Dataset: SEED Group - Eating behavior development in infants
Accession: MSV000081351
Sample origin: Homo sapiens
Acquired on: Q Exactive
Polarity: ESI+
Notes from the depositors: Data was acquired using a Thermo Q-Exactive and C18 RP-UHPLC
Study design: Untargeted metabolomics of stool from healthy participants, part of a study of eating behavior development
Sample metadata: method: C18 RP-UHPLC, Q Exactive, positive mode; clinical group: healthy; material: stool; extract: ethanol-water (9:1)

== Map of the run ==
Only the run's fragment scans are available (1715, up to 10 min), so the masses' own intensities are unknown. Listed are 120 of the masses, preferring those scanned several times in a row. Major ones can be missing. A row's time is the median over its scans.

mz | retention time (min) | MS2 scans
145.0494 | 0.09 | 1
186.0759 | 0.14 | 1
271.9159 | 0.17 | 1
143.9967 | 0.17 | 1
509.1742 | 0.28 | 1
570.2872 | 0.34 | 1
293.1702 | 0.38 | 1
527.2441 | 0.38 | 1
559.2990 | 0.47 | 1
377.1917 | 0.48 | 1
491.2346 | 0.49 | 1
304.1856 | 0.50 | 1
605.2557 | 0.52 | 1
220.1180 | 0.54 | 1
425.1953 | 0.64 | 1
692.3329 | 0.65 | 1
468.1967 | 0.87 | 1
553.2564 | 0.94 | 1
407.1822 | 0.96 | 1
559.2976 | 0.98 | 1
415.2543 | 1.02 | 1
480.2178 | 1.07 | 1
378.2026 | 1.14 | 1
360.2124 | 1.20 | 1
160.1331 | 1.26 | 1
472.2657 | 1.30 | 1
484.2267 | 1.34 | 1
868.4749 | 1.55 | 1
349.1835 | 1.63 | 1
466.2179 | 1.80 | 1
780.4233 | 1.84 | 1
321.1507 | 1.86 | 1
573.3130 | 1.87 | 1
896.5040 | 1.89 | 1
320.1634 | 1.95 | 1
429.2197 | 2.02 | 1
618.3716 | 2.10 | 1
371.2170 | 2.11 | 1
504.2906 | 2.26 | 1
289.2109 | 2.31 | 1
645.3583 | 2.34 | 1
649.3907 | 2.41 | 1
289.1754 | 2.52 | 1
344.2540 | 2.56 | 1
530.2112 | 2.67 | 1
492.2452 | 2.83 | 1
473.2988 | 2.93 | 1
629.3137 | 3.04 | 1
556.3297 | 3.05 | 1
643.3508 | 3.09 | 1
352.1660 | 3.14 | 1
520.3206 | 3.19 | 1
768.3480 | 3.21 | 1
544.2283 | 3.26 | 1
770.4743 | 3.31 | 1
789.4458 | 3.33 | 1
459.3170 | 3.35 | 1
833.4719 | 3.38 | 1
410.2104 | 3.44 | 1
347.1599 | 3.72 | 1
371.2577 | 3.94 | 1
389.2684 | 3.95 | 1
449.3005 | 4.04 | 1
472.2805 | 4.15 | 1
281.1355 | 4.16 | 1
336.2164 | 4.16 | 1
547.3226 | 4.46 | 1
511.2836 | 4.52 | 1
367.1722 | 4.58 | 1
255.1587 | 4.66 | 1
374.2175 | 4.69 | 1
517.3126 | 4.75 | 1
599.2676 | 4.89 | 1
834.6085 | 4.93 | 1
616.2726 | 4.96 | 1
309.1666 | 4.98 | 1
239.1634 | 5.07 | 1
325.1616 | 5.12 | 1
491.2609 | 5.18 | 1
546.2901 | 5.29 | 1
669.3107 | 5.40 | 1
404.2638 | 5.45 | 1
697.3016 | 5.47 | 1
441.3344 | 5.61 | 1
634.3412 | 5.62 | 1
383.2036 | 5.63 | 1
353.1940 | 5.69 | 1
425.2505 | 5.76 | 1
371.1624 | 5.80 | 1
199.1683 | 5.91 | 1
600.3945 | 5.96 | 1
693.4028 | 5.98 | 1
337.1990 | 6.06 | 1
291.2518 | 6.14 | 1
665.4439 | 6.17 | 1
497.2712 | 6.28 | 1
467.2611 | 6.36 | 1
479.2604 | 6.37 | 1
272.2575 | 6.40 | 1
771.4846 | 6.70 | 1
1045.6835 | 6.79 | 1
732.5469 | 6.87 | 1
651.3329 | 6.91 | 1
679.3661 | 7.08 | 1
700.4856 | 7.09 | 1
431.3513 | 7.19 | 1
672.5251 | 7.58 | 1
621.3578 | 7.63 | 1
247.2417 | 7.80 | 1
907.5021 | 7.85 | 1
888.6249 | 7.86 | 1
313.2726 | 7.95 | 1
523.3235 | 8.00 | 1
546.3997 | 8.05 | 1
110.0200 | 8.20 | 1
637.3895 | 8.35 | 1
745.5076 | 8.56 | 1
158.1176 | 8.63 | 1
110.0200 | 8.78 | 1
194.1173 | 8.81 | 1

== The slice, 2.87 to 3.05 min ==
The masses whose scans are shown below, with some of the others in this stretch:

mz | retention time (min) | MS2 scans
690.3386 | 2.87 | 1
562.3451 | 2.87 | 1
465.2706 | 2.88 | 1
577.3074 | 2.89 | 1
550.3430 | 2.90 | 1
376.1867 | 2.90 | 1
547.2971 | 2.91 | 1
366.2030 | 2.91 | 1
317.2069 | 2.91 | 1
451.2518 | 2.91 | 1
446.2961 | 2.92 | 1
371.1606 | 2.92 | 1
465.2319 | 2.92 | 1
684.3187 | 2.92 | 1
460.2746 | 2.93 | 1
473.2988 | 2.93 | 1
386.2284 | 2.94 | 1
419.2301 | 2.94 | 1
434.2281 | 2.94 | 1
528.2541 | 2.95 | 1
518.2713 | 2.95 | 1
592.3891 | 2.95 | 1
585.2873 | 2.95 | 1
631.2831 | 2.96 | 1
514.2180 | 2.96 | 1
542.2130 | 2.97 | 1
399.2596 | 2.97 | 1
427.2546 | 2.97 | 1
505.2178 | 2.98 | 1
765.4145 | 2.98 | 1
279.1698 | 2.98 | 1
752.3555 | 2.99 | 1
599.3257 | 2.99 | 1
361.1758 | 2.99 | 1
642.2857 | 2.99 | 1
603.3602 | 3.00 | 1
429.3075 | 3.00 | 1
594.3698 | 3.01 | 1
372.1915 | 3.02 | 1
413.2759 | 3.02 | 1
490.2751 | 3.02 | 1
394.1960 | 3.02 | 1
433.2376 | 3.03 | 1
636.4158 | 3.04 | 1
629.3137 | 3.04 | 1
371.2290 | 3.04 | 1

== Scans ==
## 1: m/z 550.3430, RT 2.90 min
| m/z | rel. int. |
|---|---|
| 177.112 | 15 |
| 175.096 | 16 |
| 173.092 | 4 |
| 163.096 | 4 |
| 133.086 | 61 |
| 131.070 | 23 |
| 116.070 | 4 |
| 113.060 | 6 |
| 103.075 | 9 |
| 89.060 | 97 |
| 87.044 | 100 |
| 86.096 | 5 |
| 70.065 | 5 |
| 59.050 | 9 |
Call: C23H52NO13+; most likely C23H48O13 as [M+NH4]+. No structure assigned. (p = 0.88).
Assigned peaks:
177.112 C8H17O4+
175.096 C8H15O4+
133.086 C6H13O3+
131.070 C6H11O3+
113.060 C6H9O2+
103.075 C5H11O2+
89.060 C4H9O2+
87.044 C4H7O2+
59.050 C3H7O+

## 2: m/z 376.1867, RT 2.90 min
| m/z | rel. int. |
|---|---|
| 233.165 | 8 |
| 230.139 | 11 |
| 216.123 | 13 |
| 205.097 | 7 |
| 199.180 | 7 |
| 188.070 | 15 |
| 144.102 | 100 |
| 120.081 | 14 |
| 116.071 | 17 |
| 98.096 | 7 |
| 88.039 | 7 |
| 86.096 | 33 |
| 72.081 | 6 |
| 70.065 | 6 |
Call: Tentative composition C19H26N3O5+. (p = 0.51).
Assigned peaks:
233.165 C14H21N2O+
230.139 C11H20NO4+
216.123 C10H18NO4+
205.097 C11H13N2O2+
188.070 C11H10NO2+
144.102 C7H14NO2+
120.081 C8H10N+
116.071 C5H10NO2+
98.096 C6H12N+
88.039 C3H6NO2+
86.096 C5H12N+
72.081 C4H10N+
70.065 C4H8N+

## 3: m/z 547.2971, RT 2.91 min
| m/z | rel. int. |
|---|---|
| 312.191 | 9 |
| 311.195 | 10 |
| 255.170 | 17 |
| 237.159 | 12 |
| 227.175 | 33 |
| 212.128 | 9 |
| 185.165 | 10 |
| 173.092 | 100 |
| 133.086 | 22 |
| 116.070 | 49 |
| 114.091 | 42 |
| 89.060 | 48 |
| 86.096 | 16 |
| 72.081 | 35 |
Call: Formula candidates: C24H43N4O10+, score 0.16. Small ions: 173.092 C7H13N2O3+, 116.070 C5H10NO2+, 114.091 C6H12NO+, 89.060 C4H9O2+, 86.096 C5H12N+, 72.081 C4H10N+.

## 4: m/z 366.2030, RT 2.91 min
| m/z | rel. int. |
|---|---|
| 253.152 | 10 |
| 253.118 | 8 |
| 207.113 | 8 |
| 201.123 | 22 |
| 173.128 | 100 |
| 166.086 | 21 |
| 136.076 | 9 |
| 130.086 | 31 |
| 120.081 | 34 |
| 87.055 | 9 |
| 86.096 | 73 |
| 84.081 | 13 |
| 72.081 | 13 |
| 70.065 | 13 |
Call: Tentatively Ser-Leu-Phe, CC(C)CC(NC(=O)C(N)CO)C(=O)NC(Cc1ccccc1)C(=O)O or a related isomer (C18H27N3O5, [M+H]+). (p = 0.52).
Assigned peaks:
253.118 C12H17N2O4+
207.113 C11H15N2O2+
201.123 C9H17N2O3+
173.128 C8H17N2O2+
166.086 C9H12NO2+
136.076 C8H10NO+
130.086 C6H12NO2+
120.081 C8H10N+
87.055 C3H7N2O+
86.096 C5H12N+
84.081 C5H10N+
72.081 C4H10N+
70.065 C4H8N+
Candidates for C18H27N3O5 [M+H]+, with the chance of each:
Ser-Leu-Phe, CC(C)CC(NC(=O)C(N)CO)C(=O)NC(Cc1ccccc1)C(=O)O: 0.26
Ser-Ile-Phe, CCC(C)C(NC(=O)C(N)CO)C(=O)NC(Cc1ccccc1)C(=O)O: 0.07
something else: 0.67

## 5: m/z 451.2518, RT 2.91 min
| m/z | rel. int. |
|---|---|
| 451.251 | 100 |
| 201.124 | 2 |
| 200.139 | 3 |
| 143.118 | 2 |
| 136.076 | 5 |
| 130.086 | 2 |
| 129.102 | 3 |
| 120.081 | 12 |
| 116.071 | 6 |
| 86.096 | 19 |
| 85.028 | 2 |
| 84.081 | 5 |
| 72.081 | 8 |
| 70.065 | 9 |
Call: Small ions: 143.118 C7H15N2O+, 136.076 C8H10NO+, 129.102 C6H13N2O+, 120.081 C8H10N+, 116.071 C5H10NO2+, 86.096 C5H12N+, 85.028 C4H5O2+, 84.081 C5H10N+, 72.081 C4H10N+, 70.065 C4H8N+.

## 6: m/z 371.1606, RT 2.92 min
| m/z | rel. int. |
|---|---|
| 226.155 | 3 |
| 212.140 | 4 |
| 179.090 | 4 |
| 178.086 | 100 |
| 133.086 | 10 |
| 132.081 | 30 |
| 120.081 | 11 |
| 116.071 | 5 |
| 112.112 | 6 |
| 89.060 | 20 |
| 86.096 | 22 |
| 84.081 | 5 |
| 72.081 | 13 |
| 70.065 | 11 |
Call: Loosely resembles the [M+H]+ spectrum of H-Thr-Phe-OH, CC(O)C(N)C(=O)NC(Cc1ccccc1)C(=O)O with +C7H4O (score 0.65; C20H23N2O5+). Formula candidates: C20H23N2O5+, score 0.46. Small ions: 132.081 C9H10N+, 120.081 C8H10N+, 112.112 C7H14N+, 89.060 C4H9O2+, 86.096 C5H12N+, 84.081 C5H10N+, 72.081 C4H10N+, 70.065 C4H8N+.

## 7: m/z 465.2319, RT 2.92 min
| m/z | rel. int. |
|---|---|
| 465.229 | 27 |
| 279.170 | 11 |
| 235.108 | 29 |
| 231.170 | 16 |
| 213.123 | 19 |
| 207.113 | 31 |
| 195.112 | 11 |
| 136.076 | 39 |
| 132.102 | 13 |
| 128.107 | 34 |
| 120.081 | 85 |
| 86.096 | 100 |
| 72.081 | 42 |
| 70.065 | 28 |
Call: Small ions: 136.076 C8H10NO+, 132.102 C6H14NO2+, 128.107 C7H14NO+, 120.081 C8H10N+, 86.096 C5H12N+, 72.081 C4H10N+, 70.065 C4H8N+.

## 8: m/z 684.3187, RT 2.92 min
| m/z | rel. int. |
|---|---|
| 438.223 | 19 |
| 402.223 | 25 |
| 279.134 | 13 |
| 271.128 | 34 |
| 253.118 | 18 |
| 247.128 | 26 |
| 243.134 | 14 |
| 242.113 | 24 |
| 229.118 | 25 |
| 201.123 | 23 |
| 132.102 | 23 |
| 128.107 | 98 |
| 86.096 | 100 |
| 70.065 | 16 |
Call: Formula candidates: C28H50N3O16+, score 0.68. The first would be C28H49N3O16 as [M+H]+. Under C28H50N3O16+: peaks explained: 402.223 C18H32N3O7+, 279.134 C14H19N2O4+, 271.128 C12H19N2O5+, 253.118 C12H17N2O4+, 247.128 C10H19N2O5+, 243.134 C11H19N2O4+, 242.113 C10H16N3O4+, 229.118 C10H17N2O4+, 201.123 C9H17N2O3+, 132.102 C6H14NO2+, 128.107 C7H14NO+, 86.096 C5H12N+, 70.065 C4H8N+.

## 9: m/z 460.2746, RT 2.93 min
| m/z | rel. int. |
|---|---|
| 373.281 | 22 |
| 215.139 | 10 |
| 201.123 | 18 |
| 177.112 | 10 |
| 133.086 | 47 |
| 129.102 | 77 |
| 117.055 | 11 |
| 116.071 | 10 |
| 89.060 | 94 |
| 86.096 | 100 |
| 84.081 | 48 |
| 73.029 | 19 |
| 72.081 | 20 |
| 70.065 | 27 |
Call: Tentative composition C19H42NO11+. (p = 0.81).
Assigned peaks:
177.112 C8H17O4+
133.086 C6H13O3+
117.055 C5H9O3+
89.060 C4H9O2+
73.029 C3H5O2+

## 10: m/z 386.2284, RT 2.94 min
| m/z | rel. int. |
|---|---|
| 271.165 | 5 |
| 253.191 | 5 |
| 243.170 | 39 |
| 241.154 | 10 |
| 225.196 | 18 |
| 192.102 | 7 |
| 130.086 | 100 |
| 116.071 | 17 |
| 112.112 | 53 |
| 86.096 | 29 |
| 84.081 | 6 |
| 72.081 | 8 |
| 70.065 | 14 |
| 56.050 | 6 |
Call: C18H32N3O6+; most likely C18H31N3O6 as [M+H]+. No structure assigned. (p = 0.99).
Assigned peaks:
271.165 C13H23N2O4+
253.191 C14H25N2O2+
243.170 C12H23N2O3+
241.154 C12H21N2O3+
225.196 C13H25N2O+
192.102 C11H14NO2+
130.086 C6H12NO2+
116.071 C5H10NO2+
112.112 C7H14N+
86.096 C5H12N+
84.081 C5H10N+
72.081 C4H10N+
70.065 C4H8N+
56.050 C3H6N+

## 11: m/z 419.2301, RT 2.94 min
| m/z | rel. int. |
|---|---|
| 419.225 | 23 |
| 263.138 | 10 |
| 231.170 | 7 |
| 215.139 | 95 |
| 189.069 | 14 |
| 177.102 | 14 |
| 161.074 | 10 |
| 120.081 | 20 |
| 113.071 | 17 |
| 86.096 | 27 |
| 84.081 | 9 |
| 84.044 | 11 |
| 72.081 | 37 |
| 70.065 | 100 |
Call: C21H31N4O5+; most likely C21H30N4O5 as [M+H]+. No structure assigned. (p = 0.95). Likely class: Polypeptides.
Assigned peaks:
419.225 C21H31N4O5+ (precursor)
263.138 C14H19N2O3+
231.170 C11H23N2O3+
215.139 C10H19N2O3+
189.069 C15H9+
177.102 C10H13N2O+
120.081 C8H10N+
113.071 C5H9N2O+
86.096 C5H12N+
84.081 C5H10N+
84.044 C4H6NO+
72.081 C4H10N+
70.065 C4H8N+
Candidates for C21H30N4O5 [M+H]+, with the chance of each:
CC(C)C(NC(=O)C1CCCN1C(=O)C(Cc1ccccc1)NC(=O)CN)C(=O)O (in silico): 0.22
something else: 0.78

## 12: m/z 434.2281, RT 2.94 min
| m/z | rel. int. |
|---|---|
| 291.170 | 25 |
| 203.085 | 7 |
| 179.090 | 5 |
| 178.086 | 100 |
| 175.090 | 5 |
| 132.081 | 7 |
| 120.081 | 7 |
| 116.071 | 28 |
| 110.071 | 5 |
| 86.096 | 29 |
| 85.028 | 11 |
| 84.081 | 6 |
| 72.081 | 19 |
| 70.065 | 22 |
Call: C22H32N3O6+; most likely C22H31N3O6 as [M+H]+. No structure assigned. (p = 0.93).
Assigned peaks:
291.170 C16H23N2O3+
203.085 C16H11+
178.086 C10H12NO2+
132.081 C9H10N+
120.081 C8H10N+
116.071 C5H10NO2+
110.071 C5H8N3+
86.096 C5H12N+
85.028 C4H5O2+
84.081 C5H10N+
72.081 C4H10N+
70.065 C4H8N+

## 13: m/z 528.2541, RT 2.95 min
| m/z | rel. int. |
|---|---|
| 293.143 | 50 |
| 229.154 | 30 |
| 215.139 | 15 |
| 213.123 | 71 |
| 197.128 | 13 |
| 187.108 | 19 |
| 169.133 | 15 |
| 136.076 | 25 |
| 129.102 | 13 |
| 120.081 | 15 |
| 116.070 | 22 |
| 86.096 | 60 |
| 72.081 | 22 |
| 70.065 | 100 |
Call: Tentative composition C24H38N3O10+. A better scan would help confirm this. (p = 0.68).
Assigned peaks:
229.154 C11H21N2O3+
215.139 C10H19N2O3+
213.123 C10H17N2O3+
197.128 C10H17N2O2+
187.108 C8H15N2O3+
169.133 C9H17N2O+
136.076 C8H10NO+
129.102 C6H13N2O+
120.081 C8H10N+
116.070 C5H10NO2+
86.096 C5H12N+
72.081 C4H10N+
70.065 C4H8N+

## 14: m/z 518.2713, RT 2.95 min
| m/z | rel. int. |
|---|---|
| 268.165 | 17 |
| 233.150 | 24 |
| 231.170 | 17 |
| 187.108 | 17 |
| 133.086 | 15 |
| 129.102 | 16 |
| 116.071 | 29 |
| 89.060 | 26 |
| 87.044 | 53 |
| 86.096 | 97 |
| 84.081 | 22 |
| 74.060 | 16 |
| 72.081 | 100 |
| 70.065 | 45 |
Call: Tentative composition C28H40NO8+. This spectrum alone may not be enough to confirm it. (p = 0.56).
Assigned peaks:
116.071 C5H10NO2+
87.044 C4H7O2+
86.096 C5H12N+
84.081 C5H10N+
74.060 C3H8NO+
72.081 C4H10N+
70.065 C4H8N+
Candidates for C28H41NO9 [M+H-H2O]+, with the chance of each:
Thailanstatin A, CC(=O)OC(C)C=CC(=O)NC1CC(C)C(CC=C(C)C=CC2OC(CC(=O)O)CC3(CO3)C2O)OC1C: 0.20
CC(=O)OC(C)C=CC(=O)NC1CC(C)C(CC=C(C)C=CC2CC3(CO3)CC(O)(CC(=O)O)O2)OC1C: 0.03
something else: 0.77

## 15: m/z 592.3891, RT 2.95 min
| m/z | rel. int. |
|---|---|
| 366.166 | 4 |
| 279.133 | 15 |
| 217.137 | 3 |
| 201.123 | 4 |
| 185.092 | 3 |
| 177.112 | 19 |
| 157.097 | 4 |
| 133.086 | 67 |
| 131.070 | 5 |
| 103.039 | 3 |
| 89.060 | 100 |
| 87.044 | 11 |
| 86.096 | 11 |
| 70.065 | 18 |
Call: C26H58NO13+; most likely C26H54O13 as [M+NH4]+. No structure assigned. (p = 0.79).
Assigned peaks:
177.112 C8H17O4+
133.086 C6H13O3+
131.070 C6H11O3+
89.060 C4H9O2+
87.044 C4H7O2+
Candidates for C26H54O13 [M+NH4]+, with the chance of each:
CCOCCOCCOCCOCCOCCOCCOCCOCCOCCOCCOCCOCCO: 0.16
OCCOCCOCCOCCOCCOCCCCOCCOCCOCCOCCOCCOCCO: 0.09
something else: 0.75

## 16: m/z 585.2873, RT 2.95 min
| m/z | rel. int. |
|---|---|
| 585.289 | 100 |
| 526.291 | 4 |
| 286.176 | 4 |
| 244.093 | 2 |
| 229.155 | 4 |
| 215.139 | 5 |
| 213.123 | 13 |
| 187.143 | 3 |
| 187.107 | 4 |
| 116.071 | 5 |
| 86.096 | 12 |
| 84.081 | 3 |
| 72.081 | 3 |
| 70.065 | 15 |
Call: Small ions: 116.071 C5H10NO2+, 86.096 C5H12N+, 84.081 C5H10N+, 72.081 C4H10N+, 70.065 C4H8N+.

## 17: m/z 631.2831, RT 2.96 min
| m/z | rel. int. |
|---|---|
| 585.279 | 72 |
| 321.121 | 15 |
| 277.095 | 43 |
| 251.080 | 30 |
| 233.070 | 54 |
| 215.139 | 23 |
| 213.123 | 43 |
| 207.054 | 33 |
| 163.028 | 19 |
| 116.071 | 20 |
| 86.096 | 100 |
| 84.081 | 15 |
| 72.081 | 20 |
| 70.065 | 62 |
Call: Precursor loses CH2O2 to 585.279. Small ions: 116.071 C5H10NO2+, 86.096 C5H12N+, 84.081 C5H10N+, 72.081 C4H10N+, 70.065 C4H8N+.

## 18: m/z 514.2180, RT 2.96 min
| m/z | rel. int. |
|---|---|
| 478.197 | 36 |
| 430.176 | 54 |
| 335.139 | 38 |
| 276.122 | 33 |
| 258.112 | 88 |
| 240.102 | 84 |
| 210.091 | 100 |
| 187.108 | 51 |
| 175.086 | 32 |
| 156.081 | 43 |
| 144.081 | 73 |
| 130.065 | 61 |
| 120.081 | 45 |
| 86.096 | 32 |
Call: C26H32N3O8+; most likely C26H31N3O8 as [M+H]+. No structure assigned. (p = 0.99).
Assigned peaks:
478.197 C26H28N3O6+ loss of 2 H2O
430.176 C25H24N3O4+
335.139 C20H19N2O3+
276.122 C15H18NO4+
258.112 C15H16NO3+
240.102 C15H14NO2+
210.091 C14H12NO+
187.108 C8H15N2O3+
175.086 C10H11N2O+
156.081 C11H10N+
144.081 C10H10N+
130.065 C9H8N+
120.081 C8H10N+
86.096 C5H12N+

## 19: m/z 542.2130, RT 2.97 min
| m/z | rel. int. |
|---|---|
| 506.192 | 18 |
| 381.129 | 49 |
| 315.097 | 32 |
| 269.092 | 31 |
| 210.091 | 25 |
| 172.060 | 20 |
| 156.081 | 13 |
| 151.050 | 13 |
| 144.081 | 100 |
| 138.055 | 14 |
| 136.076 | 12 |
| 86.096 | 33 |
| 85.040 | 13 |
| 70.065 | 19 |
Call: Tentative composition C27H32N3O9+. (p = 0.66).
Assigned peaks:
506.192 C27H28N3O7+ loss of 2 H2O
381.129 C17H21N2O8+
315.097 C16H15N2O5+
269.092 C15H13N2O3+
210.091 C14H12NO+
172.060 C7H10NO4+
156.081 C11H10N+
151.050 C7H7N2O2+
144.081 C10H10N+
138.055 C7H8NO2+
136.076 C8H10NO+
86.096 C5H12N+
85.040 C3H5N2O+
70.065 C4H8N+

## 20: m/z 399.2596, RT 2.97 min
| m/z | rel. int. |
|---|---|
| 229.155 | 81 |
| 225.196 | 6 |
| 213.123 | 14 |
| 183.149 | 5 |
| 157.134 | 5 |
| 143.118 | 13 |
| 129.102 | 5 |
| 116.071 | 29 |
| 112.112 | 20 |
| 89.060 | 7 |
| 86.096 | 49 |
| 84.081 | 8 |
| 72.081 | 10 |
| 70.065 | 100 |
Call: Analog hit: diprotin A | CCC(C)C(N)C(=O)N1CCCC1C(=O)NC(C(=O)O)C(C)CC | [M+H]+ | delta +57.0215 | +C2H3NO. That gives C19H34N4O5 ([M+H]+). The formula is firmer than the structure.
Assigned peaks:
229.155 C11H21N2O3+
183.149 C10H19N2O+
143.118 C7H15N2O+
129.102 C6H13N2O+
116.071 C5H10NO2+
86.096 C5H12N+
84.081 C5H10N+
72.081 C4H10N+
70.065 C4H8N+

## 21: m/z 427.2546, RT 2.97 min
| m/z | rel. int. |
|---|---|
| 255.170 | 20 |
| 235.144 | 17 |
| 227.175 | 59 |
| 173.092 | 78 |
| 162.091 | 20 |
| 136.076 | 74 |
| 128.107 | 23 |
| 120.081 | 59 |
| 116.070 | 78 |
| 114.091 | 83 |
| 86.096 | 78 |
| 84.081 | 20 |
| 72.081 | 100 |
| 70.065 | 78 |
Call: C20H35N4O6+; most likely C20H34N4O6 as [M+H]+. No structure assigned. (p = 0.98).
Assigned peaks:
255.170 C13H23N2O3+
235.144 C13H19N2O2+
227.175 C12H23N2O2+
173.092 C7H13N2O3+
162.091 C10H12NO+
136.076 C8H10NO+
128.107 C7H14NO+
120.081 C8H10N+
116.070 C5H10NO2+
114.091 C6H12NO+
86.096 C5H12N+
84.081 C5H10N+
72.081 C4H10N+
70.065 C4H8N+

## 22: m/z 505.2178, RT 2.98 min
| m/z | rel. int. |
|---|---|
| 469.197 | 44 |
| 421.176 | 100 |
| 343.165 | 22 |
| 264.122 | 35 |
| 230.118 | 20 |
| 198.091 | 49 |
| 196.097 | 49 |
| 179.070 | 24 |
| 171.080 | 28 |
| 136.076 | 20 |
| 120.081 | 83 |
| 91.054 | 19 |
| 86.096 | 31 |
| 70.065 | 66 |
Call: Formula candidates: C25H33N2O9+, score 0.66. Under C25H33N2O9+: assigned product ions: 469.197 C25H29N2O7+, 421.176 C24H25N2O5+, 343.165 C19H23N2O4+, 264.122 C14H18NO4+, 230.118 C14H16NO2+, 198.091 C13H12NO+, 196.097 C10H14NO3+, 179.070 C10H11O3+, 171.080 C12H11O+, 136.076 C8H10NO+, 120.081 C8H10N+, 91.054 C7H7+, 86.096 C5H12N+, 70.065 C4H8N+. Precursor loses 2 H2O to 469.197, C6H10O5 to 343.165.

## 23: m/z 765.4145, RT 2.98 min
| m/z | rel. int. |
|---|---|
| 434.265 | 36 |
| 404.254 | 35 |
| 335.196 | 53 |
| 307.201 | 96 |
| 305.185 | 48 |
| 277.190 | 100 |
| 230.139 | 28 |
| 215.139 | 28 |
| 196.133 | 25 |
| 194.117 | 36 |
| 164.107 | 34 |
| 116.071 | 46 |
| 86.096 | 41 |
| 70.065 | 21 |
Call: Small ions: 164.107 C10H14NO+, 116.071 C5H10NO2+, 86.096 C5H12N+, 70.065 C4H8N+.

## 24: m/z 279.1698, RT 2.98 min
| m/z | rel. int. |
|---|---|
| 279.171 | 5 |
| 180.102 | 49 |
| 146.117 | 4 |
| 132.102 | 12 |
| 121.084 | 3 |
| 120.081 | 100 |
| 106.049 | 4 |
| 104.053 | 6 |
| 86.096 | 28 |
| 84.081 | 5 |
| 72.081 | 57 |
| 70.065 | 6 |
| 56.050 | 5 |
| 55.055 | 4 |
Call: Tentatively COC(=O)C(Cc1ccccc1)NC(=O)C(N)C(C)C or a related isomer (C15H22N2O3, [M+H]+). (p = 0.58).
Assigned peaks:
279.171 C15H23N2O3+ (precursor)
180.102 C10H14NO2+ loss of C5H9NO
146.117 C7H16NO2+
132.102 C6H14NO2+
120.081 C8H10N+
86.096 C5H12N+
84.081 C5H10N+
72.081 C4H10N+
70.065 C4H8N+
56.050 C3H6N+

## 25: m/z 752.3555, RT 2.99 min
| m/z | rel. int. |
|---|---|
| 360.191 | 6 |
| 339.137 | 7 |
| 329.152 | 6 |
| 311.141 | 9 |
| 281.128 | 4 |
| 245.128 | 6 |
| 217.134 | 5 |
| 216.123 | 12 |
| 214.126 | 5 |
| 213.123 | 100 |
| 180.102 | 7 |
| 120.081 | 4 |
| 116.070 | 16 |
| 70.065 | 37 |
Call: Small ions: 116.070 C5H10NO2+, 70.065 C4H8N+.

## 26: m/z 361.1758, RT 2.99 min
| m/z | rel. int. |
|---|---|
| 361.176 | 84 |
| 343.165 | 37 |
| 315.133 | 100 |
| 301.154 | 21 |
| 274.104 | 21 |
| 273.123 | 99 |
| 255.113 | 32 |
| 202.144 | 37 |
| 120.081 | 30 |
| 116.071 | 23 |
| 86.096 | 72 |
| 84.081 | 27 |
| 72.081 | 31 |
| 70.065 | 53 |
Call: C19H25N2O5+; most likely C19H24N2O5 as [M+H]+. No structure assigned. (p = 0.78).
Assigned peaks:
361.176 C19H25N2O5+ (precursor)
343.165 C19H23N2O4+ loss of H2O
315.133 C17H19N2O4+ loss of C2H6O
301.154 C17H21N2O3+ loss of C2H4O2
273.123 C15H17N2O3+ loss of C4H8O2
255.113 C15H15N2O2+
202.144 C10H20NO3+
120.081 C8H10N+
116.071 C5H10NO2+
86.096 C5H12N+
84.081 C5H10N+
72.081 C4H10N+
70.065 C4H8N+

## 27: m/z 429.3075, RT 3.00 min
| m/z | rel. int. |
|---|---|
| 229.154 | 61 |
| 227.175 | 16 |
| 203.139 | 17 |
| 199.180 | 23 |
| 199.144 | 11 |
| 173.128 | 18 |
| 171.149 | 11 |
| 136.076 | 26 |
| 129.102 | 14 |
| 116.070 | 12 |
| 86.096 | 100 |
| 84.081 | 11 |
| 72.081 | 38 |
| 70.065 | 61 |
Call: C21H41N4O5+; most likely C21H40N4O5 as [M+H]+. No structure assigned. (p = 0.92).
Assigned peaks:
229.154 C11H21N2O3+
227.175 C12H23N2O2+
203.139 C9H19N2O3+
199.180 C11H23N2O+
199.144 C10H19N2O2+
173.128 C8H17N2O2+
171.149 C9H19N2O+
136.076 C8H10NO+
129.102 C6H13N2O+
116.070 C5H10NO2+
86.096 C5H12N+
84.081 C5H10N+
72.081 C4H10N+
70.065 C4H8N+

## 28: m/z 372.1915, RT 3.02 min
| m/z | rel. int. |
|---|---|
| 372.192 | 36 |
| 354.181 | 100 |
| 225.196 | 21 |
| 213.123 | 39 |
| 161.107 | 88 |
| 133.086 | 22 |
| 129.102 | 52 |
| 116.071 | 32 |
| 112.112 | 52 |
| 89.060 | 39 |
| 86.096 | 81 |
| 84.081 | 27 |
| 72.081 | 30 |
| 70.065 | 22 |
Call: C20H26N3O4+; most likely C20H25N3O4 as [M+H]+. No structure assigned. (p = 0.77).
Assigned peaks:
372.192 C20H26N3O4+ (precursor)
354.181 C20H24N3O3+ loss of H2O
213.123 C10H17N2O3+
161.107 C10H13N2+
129.102 C6H13N2O+
116.071 C5H10NO2+
112.112 C7H14N+
86.096 C5H12N+
84.081 C5H10N+
72.081 C4H10N+
70.065 C4H8N+

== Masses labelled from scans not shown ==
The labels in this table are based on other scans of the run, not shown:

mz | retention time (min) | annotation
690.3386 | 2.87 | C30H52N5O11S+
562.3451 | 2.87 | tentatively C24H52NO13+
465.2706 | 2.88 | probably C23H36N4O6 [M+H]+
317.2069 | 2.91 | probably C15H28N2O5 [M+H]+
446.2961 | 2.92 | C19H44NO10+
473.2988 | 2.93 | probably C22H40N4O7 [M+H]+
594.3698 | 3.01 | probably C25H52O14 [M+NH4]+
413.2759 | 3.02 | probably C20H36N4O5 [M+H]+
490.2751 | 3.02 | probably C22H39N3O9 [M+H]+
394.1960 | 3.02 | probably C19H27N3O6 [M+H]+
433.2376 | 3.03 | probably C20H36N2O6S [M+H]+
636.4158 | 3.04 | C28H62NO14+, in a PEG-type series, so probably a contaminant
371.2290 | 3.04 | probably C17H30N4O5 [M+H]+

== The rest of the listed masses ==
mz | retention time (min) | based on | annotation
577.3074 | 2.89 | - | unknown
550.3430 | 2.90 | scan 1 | probably C23H48O13 [M+NH4]+
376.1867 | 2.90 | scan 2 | tentatively C19H26N3O5+
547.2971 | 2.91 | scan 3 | unknown
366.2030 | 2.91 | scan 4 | tentatively Ser-Leu-Phe or an isomer, C18H27N3O5 [M+H]+
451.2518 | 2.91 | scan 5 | unknown
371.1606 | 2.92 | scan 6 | unknown
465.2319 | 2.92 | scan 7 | unknown
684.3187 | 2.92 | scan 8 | unknown
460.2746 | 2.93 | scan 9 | tentatively C19H42NO11+
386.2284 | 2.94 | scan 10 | probably C18H31N3O6 [M+H]+
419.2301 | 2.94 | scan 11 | probably C21H30N4O5 [M+H]+
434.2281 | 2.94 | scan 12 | probably C22H31N3O6 [M+H]+
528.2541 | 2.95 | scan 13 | tentatively C24H38N3O10+
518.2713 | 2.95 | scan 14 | tentatively C28H40NO8+
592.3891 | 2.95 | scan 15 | probably C26H54O13 [M+NH4]+, in a PEG-type series, so probably a contaminant
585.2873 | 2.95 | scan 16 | unknown
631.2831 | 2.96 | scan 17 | unknown
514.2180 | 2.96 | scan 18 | probably C26H31N3O8 [M+H]+
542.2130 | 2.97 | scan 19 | tentatively C27H32N3O9+
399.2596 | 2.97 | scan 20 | probably C19H34N4O5 [M+H]+
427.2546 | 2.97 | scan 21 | probably C20H34N4O6 [M+H]+
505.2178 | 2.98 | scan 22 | unknown
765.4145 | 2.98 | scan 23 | unknown
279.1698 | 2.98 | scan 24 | tentatively COC(=O)C(Cc1ccccc1)NC(=O)C(N)C(C)C or an isomer, C15H22N2O3 [M+H]+
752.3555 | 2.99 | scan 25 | unknown
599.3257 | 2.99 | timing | probably [M+Na]+ of the molecule that gives 594.3698 (C25H52O14)
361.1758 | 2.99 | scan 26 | probably C19H24N2O5 [M+H]+
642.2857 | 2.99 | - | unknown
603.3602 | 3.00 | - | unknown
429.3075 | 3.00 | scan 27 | probably C21H40N4O5 [M+H]+
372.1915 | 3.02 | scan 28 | probably C20H25N3O4 [M+H]+
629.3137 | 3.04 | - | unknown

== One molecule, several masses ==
- At 3.01 min, 2 masses probably come from one molecule, C25H52O14: 594.3698 [M+NH4]+ and 599.3257 [M+Na]+.